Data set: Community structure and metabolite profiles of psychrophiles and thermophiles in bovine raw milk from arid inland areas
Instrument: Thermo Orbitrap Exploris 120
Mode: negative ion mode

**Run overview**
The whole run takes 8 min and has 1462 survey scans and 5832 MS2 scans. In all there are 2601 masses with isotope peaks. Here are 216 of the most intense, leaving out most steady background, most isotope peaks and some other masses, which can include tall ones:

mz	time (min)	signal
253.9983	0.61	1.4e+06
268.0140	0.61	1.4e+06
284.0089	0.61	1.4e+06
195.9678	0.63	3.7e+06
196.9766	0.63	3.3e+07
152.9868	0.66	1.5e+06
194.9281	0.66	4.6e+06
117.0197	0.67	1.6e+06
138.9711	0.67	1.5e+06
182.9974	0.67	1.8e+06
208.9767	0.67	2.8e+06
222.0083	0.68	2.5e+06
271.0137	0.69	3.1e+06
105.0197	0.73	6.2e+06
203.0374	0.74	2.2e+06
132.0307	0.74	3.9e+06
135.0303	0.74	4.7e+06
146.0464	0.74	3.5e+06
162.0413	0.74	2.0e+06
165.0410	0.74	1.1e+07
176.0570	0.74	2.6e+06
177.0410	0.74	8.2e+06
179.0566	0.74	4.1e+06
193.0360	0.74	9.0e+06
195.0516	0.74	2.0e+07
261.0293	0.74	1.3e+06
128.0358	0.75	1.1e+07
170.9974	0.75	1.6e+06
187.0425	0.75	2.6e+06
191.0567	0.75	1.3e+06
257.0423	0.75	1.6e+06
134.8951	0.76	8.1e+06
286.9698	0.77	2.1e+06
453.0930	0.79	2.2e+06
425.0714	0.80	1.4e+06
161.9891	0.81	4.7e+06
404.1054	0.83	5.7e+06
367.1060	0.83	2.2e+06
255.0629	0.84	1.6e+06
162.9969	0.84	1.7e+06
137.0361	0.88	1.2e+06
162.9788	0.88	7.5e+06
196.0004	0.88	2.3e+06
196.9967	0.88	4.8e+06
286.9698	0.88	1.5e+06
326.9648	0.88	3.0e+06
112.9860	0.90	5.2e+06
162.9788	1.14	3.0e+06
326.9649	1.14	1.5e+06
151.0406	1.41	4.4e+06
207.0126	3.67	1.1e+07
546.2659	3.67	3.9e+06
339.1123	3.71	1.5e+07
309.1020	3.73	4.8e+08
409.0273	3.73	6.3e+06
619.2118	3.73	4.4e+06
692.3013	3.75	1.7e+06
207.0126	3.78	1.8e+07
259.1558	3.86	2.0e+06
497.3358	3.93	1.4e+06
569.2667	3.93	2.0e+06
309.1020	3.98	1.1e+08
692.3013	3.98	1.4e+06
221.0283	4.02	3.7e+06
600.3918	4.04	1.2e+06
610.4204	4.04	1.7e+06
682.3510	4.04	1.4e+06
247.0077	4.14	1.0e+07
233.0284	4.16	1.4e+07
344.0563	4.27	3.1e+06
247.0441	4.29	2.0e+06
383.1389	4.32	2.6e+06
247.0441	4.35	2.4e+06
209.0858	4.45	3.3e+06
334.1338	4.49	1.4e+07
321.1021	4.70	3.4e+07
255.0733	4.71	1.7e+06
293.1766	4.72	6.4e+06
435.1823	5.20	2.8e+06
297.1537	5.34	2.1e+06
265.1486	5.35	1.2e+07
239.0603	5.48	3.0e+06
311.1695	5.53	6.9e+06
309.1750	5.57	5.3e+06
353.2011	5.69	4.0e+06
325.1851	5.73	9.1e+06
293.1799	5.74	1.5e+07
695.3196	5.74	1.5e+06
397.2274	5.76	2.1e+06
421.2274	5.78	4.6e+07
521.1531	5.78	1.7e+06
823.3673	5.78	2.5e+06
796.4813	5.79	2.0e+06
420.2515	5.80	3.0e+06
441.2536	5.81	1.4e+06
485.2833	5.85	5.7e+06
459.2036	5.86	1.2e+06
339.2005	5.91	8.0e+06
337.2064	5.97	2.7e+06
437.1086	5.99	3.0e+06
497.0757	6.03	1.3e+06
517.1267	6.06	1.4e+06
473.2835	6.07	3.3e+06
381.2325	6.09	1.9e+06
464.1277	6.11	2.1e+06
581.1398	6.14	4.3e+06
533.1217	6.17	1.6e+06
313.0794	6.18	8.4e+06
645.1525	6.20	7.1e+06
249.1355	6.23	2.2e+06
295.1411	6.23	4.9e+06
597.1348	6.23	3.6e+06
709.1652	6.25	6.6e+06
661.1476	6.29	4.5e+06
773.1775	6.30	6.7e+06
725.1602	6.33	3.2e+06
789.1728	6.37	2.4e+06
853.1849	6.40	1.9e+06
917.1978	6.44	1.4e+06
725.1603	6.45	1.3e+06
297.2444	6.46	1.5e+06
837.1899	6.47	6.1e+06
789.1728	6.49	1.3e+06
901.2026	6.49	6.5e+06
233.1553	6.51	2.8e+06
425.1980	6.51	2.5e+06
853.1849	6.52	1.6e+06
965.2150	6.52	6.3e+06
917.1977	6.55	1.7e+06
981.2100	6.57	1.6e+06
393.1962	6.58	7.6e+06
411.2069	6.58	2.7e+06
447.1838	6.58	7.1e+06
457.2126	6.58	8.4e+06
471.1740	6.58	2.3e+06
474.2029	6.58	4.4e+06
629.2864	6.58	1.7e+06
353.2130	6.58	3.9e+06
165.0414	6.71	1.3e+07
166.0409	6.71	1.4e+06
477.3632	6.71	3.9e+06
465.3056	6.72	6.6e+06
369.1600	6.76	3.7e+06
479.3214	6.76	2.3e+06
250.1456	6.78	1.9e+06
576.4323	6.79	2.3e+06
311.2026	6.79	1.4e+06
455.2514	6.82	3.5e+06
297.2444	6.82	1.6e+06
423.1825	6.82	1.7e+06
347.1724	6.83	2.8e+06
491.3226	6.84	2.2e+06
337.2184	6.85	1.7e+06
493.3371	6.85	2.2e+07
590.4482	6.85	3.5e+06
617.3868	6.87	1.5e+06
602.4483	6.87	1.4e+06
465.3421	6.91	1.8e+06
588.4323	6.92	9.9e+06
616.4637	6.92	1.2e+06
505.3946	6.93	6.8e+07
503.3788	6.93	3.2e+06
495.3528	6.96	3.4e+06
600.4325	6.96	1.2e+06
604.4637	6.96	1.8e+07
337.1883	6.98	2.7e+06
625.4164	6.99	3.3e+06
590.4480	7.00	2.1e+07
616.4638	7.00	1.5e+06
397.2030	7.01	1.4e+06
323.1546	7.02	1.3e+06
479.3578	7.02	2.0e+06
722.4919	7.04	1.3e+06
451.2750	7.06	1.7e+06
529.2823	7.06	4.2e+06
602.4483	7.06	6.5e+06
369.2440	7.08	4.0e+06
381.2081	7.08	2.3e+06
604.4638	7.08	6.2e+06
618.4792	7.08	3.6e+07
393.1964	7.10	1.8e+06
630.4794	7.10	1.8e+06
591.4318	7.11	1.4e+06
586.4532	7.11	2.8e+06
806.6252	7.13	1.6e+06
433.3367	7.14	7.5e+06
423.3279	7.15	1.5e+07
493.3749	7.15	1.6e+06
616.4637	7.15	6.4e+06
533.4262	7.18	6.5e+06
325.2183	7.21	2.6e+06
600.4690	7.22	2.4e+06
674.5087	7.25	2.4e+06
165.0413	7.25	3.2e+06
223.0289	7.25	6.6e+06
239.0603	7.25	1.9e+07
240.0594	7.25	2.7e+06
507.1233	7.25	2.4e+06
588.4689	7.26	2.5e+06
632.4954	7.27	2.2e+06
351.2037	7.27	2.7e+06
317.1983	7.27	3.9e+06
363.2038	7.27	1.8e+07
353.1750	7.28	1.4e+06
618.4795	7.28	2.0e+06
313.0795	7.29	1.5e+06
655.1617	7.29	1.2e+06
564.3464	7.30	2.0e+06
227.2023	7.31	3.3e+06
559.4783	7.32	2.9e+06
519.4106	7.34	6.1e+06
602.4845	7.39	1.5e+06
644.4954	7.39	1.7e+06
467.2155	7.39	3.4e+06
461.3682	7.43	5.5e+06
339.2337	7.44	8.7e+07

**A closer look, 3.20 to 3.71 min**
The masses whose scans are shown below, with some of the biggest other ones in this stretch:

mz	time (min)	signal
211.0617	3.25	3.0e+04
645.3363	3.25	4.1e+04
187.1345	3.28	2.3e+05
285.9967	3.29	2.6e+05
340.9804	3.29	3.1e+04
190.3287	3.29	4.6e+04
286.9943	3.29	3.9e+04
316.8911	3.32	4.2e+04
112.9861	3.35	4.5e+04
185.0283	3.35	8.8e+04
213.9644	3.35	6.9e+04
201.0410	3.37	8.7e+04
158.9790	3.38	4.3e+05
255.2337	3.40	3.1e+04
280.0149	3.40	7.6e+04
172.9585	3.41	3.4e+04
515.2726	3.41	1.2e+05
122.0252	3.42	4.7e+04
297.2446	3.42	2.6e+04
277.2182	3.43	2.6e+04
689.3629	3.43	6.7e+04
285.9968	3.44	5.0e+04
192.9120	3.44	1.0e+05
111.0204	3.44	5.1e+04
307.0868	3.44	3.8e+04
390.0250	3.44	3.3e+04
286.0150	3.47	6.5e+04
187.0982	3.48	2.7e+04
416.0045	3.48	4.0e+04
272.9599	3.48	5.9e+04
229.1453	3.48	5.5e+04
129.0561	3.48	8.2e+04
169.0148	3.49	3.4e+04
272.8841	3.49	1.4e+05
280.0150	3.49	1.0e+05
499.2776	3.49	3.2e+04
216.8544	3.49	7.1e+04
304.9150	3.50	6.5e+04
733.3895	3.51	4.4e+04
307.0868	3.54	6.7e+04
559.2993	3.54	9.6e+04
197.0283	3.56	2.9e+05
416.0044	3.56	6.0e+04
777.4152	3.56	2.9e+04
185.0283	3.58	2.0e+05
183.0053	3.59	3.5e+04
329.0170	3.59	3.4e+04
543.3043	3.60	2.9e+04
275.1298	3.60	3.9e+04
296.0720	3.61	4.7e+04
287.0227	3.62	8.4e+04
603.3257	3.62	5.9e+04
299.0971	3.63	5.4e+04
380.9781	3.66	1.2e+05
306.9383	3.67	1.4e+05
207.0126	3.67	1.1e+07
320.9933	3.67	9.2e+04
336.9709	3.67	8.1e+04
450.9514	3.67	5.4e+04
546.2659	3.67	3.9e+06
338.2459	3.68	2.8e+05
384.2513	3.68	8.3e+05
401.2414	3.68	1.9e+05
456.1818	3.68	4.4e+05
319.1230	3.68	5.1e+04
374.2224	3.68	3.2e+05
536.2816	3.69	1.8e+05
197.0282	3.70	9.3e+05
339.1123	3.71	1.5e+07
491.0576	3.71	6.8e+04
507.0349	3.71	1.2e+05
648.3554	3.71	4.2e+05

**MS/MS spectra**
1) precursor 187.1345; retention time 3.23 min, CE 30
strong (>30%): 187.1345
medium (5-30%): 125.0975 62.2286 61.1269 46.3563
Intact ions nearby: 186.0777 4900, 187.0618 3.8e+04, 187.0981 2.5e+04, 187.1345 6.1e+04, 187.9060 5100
Ion formula C10H19O3-; adduct and structure open. A better scan would help confirm this. The spectrum may be mixed.

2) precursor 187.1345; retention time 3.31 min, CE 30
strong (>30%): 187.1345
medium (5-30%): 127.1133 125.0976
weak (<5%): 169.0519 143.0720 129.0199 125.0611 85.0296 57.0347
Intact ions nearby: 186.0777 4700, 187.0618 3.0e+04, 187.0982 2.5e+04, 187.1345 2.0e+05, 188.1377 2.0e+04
Ion formula C10H19O3-; adduct and structure open. (p = 0.99).
Assigned peaks: 187.1345 C10H19O3- precursor; 143.0720 C7H11O3- (loss of C3H8); 127.1133 C8H15O- (loss of C2H4O2); 125.0976 C8H13O- (loss of C2H6O2); 125.0611 C7H9O2-; 85.0296 C4H5O2-; 57.0347 C3H5O-

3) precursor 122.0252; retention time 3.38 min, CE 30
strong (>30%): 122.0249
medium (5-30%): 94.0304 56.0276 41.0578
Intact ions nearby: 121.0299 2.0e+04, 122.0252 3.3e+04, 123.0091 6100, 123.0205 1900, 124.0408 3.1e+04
Ion C6H4NO2-, likely [M-H]- of C6H5NO2; structure open.

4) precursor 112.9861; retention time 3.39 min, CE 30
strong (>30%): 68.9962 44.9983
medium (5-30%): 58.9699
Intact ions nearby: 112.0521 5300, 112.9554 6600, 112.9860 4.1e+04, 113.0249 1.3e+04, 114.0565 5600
Ion C2F3O2-, likely [M-H]- of C2HF3O2; structure open. Some main peaks are unassigned, so the spectrum may be mixed.

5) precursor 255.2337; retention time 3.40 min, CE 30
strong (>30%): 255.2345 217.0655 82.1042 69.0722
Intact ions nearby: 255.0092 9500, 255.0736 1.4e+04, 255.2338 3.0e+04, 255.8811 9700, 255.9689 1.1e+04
Tentative composition C16H31O2-. The spectrum may be mixed.

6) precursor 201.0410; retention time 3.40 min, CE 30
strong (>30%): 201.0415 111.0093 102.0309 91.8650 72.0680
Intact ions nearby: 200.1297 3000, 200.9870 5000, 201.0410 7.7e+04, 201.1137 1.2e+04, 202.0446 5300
Ion formula C8H9O6-; adduct and structure open.

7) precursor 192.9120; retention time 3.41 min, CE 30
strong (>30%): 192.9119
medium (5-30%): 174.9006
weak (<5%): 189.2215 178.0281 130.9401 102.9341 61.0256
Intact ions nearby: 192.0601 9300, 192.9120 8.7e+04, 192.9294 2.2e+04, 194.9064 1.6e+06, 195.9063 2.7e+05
Reads as inorganic or metal-containing ion. (p = 0.80)

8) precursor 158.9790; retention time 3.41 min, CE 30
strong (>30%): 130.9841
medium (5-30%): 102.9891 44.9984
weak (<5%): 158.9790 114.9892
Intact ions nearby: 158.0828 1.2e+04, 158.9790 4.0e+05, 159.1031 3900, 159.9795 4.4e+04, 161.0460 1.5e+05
Likely magnesium adduct ion: MgC3H3O6-. (p = 0.86)

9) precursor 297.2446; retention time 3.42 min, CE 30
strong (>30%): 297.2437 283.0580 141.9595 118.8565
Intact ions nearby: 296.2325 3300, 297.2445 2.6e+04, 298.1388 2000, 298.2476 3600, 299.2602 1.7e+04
Tentative composition C18H33O3-. Some main peaks are unassigned, so the spectrum may be mixed.

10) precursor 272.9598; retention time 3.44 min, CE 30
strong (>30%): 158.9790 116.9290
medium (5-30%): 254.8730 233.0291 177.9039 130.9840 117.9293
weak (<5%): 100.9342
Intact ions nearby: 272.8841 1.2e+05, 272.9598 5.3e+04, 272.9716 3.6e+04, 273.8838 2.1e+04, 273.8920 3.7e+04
Reads as inorganic or metal-containing ion. (p = 0.80) The spectrum may be mixed.

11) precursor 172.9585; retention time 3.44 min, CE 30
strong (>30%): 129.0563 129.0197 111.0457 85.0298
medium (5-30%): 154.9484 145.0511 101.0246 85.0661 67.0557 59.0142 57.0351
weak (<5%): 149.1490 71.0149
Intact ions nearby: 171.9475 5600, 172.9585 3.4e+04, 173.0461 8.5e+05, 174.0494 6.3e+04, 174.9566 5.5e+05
Unknown. The spectrum may be mixed.

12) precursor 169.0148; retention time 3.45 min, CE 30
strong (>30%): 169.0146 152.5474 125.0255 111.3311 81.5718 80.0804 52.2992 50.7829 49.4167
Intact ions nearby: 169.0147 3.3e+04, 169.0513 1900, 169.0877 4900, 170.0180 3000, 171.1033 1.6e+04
Ion formula C7H5O5-; adduct and structure open. A better scan would help confirm this. Some main peaks are unassigned, so the spectrum may be mixed.

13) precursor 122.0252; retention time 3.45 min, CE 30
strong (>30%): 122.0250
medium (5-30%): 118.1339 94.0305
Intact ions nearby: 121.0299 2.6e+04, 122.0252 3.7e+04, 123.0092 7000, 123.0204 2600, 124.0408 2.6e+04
Ion C6H4NO2-, likely [M-H]- of C6H5NO2; structure open. A better scan would help confirm this. (p = 0.81).
Assigned peaks: 122.0250 C6H4NO2- precursor; 94.0305 C5H4NO- (loss of CO)
Ranked candidates for C6H5NO2 [M-H]-: oxazepine-4-carbaldehyde, O=CC1=CC=CON=C1 (0.06); oxazepine-3-carbaldehyde, O=CC1=NOC=CC=C1 (0.05); something else (0.89)

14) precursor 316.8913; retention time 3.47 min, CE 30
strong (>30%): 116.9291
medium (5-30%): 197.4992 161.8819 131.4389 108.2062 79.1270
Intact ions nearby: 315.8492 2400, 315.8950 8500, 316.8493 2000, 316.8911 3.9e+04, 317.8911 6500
Reads as inorganic or metal-containing ion. A better scan would help confirm this. (p = 0.78)

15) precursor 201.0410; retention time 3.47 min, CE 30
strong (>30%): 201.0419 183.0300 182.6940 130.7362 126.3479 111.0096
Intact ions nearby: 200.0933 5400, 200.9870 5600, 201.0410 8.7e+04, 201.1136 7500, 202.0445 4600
Ion formula C8H9O6-; adduct and structure open. A better scan would help confirm this. (p = 0.97).
Assigned peaks: 201.0419 C8H9O6- precursor; 183.0300 C8H7O5- (loss of H2O); 111.0096 C5H3O3- (loss of C3H6O3)
Ranked candidates for C8H10O6 [M-H]-: [5-(2-hydroxyethyl)-2-oxo-1,3-dioxol-4-yl]methyl acetate, CC(=O)OCc1oc(=O)oc1CCO (0.25); CC(=O)OC1=CC(O)C(CO)OC1=O (0.15); 4-(2-carboxyethyl)-5-oxooxolane-3-carboxylic acid, O=C(O)CCC1C(=O)OCC1C(=O)O (0.11); something else (0.49)

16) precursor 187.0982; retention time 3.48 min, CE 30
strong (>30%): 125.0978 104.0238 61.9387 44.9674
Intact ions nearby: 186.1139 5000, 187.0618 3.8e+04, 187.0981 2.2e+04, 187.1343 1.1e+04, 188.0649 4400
Ion C9H15O4-, likely [M-H]- of C9H16O4; structure open. Some main peaks are unassigned, so the spectrum may be mixed. The spectrum may be mixed.

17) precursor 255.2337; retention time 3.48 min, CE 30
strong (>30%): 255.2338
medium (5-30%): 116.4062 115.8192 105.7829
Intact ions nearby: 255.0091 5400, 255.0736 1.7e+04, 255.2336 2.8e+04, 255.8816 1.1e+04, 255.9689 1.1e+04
Ion formula C16H31O2-; adduct and structure open. A better scan would help confirm this. The spectrum may be mixed.

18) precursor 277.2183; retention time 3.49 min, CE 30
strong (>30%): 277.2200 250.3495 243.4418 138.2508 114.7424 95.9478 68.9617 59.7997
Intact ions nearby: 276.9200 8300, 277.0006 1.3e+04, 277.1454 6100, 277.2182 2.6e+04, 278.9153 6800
Tentative composition C18H29O2-. A better scan would help confirm this. Some main peaks are unassigned, so the spectrum may be mixed. The spectrum may be mixed.

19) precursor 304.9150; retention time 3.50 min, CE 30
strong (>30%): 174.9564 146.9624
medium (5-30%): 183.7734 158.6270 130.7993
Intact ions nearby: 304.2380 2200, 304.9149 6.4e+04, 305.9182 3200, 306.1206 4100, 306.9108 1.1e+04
Reads as inorganic or metal-containing ion. A better scan would help confirm this. (p = 0.78)

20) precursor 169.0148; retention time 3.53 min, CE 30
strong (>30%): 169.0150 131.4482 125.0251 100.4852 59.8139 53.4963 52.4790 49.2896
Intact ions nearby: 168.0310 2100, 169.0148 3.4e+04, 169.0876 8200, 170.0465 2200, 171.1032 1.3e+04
Ion formula C7H5O5-; adduct and structure open. A better scan would help confirm this. Some main peaks are unassigned, so the spectrum may be mixed.

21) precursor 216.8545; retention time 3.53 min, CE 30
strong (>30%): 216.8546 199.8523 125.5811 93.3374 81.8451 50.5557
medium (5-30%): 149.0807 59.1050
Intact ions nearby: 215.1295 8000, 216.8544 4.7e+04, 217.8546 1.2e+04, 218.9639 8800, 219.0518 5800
Reads as inorganic or metal-containing ion. A better scan would help confirm this. (p = 0.78)

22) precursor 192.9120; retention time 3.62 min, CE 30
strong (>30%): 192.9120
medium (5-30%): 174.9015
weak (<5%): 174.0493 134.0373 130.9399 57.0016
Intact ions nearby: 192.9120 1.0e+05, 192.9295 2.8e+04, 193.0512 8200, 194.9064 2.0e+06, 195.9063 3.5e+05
Reads as inorganic or metal-containing ion. (p = 0.65)

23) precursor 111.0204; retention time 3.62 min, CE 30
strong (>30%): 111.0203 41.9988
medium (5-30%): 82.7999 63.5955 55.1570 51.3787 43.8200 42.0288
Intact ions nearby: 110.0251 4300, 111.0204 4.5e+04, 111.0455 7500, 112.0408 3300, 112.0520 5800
Ion formula C4H3N2O2-; adduct and structure open. A better scan would help confirm this.

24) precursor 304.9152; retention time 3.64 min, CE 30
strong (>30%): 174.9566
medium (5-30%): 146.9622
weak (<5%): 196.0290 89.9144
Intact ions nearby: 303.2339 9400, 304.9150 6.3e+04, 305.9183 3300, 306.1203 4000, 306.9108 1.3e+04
Reads as inorganic or metal-containing ion. (p = 0.65)

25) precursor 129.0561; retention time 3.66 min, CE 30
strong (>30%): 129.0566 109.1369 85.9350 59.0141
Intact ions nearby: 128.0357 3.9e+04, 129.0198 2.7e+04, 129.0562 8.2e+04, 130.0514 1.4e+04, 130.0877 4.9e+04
Ion formula C6H9O3-; adduct and structure open. (p = 0.98).
Assigned peaks: 129.0566 C6H9O3- precursor; 59.0141 C2H3O2- (loss of C4H6O)

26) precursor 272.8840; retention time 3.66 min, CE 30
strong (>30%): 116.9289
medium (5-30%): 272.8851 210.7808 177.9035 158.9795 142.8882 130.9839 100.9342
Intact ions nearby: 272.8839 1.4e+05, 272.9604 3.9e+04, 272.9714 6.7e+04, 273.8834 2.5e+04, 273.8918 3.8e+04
Reads as inorganic or metal-containing ion. (p = 0.80)

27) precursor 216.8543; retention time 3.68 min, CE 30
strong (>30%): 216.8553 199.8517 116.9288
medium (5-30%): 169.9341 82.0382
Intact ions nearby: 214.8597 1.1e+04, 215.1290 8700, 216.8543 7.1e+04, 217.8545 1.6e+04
Reads as inorganic or metal-containing ion. (p = 0.65)

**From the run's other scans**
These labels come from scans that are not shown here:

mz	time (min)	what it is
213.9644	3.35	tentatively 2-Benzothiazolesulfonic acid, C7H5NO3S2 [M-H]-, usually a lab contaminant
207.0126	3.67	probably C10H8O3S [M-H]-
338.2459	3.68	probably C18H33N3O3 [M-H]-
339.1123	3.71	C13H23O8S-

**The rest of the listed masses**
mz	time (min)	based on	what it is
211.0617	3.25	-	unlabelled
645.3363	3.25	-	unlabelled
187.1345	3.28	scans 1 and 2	probably C10H19O3- (the spectrum may be mixed)
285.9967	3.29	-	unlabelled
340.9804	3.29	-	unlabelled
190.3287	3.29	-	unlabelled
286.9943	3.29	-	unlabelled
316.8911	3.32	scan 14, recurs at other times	probably an inorganic or metal-containing ion (perhaps background, or a peak's tail)
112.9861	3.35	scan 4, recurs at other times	probably C2HF3O2 [M-H]- (the spectrum may be mixed) (perhaps background, or a peak's tail)
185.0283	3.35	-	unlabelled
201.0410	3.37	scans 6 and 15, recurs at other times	probably C8H9O6- (perhaps background, or a peak's tail)
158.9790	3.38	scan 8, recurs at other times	probably a magnesium adduct ion (perhaps background, or a peak's tail)
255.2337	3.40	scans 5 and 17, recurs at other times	tentatively C16H31O2- (the spectrum may be mixed) (perhaps background, or a peak's tail)
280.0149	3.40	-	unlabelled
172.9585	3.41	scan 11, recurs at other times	unlabelled (perhaps background, or a peak's tail)
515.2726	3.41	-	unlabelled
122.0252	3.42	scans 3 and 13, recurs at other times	probably C6H5NO2 [M-H]- (perhaps background, or a peak's tail)
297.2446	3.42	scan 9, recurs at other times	tentatively C18H33O3- (the spectrum may be mixed) (perhaps background, or a peak's tail)
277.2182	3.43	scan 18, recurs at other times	tentatively C18H29O2- (the spectrum may be mixed) (perhaps background, or a peak's tail)
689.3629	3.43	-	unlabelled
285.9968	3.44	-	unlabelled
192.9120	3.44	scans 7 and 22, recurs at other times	probably an inorganic or metal-containing ion (perhaps background, or a peak's tail)
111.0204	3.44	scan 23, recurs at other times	probably C4H3N2O2- (perhaps background, or a peak's tail)
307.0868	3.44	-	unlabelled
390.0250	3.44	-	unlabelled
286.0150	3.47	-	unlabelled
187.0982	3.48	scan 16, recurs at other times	probably C9H16O4 [M-H]- (the spectrum may be mixed) (perhaps background, or a peak's tail)
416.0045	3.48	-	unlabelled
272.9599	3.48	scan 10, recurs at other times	probably an inorganic or metal-containing ion (perhaps background, or a peak's tail)
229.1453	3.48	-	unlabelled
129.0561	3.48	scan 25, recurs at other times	C6H9O3- (perhaps background, or a peak's tail)
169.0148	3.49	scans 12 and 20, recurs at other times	probably C7H5O5- (the spectrum may be mixed) (perhaps background, or a peak's tail)
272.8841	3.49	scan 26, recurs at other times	probably an inorganic or metal-containing ion (perhaps background, or a peak's tail)
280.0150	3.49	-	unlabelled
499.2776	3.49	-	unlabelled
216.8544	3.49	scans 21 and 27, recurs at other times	probably an inorganic or metal-containing ion (perhaps background, or a peak's tail)
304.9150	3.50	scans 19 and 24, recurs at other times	probably an inorganic or metal-containing ion (perhaps background, or a peak's tail)
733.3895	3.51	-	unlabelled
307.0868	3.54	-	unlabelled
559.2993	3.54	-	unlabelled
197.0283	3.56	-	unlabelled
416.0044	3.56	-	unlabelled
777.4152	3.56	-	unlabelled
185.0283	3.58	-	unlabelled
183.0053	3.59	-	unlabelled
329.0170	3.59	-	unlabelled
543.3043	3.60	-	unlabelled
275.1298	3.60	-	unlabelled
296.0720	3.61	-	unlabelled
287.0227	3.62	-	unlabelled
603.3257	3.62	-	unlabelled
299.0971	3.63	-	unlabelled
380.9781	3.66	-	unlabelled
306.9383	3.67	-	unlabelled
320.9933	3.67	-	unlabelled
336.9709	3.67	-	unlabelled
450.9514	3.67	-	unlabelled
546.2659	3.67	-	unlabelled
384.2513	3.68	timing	probably [M+HCOO]- of the molecule that gives 338.2459 (C18H33N3O3)
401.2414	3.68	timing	probably [M+NO3]- of the molecule that gives 338.2459 (C18H33N3O3)
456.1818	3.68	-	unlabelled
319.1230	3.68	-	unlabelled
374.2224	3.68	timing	probably [M+Cl]- of the molecule that gives 338.2459 (C18H33N3O3)
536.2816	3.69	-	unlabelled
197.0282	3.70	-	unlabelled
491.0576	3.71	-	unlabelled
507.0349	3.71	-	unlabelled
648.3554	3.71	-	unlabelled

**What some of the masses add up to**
- At 3.68 min, 4 masses probably come from one molecule, C18H33N3O3: 338.2459 [M-H]-, 384.2513 [M+HCOO]-, 374.2224 [M+Cl]- and 401.2414 [M+NO3]-.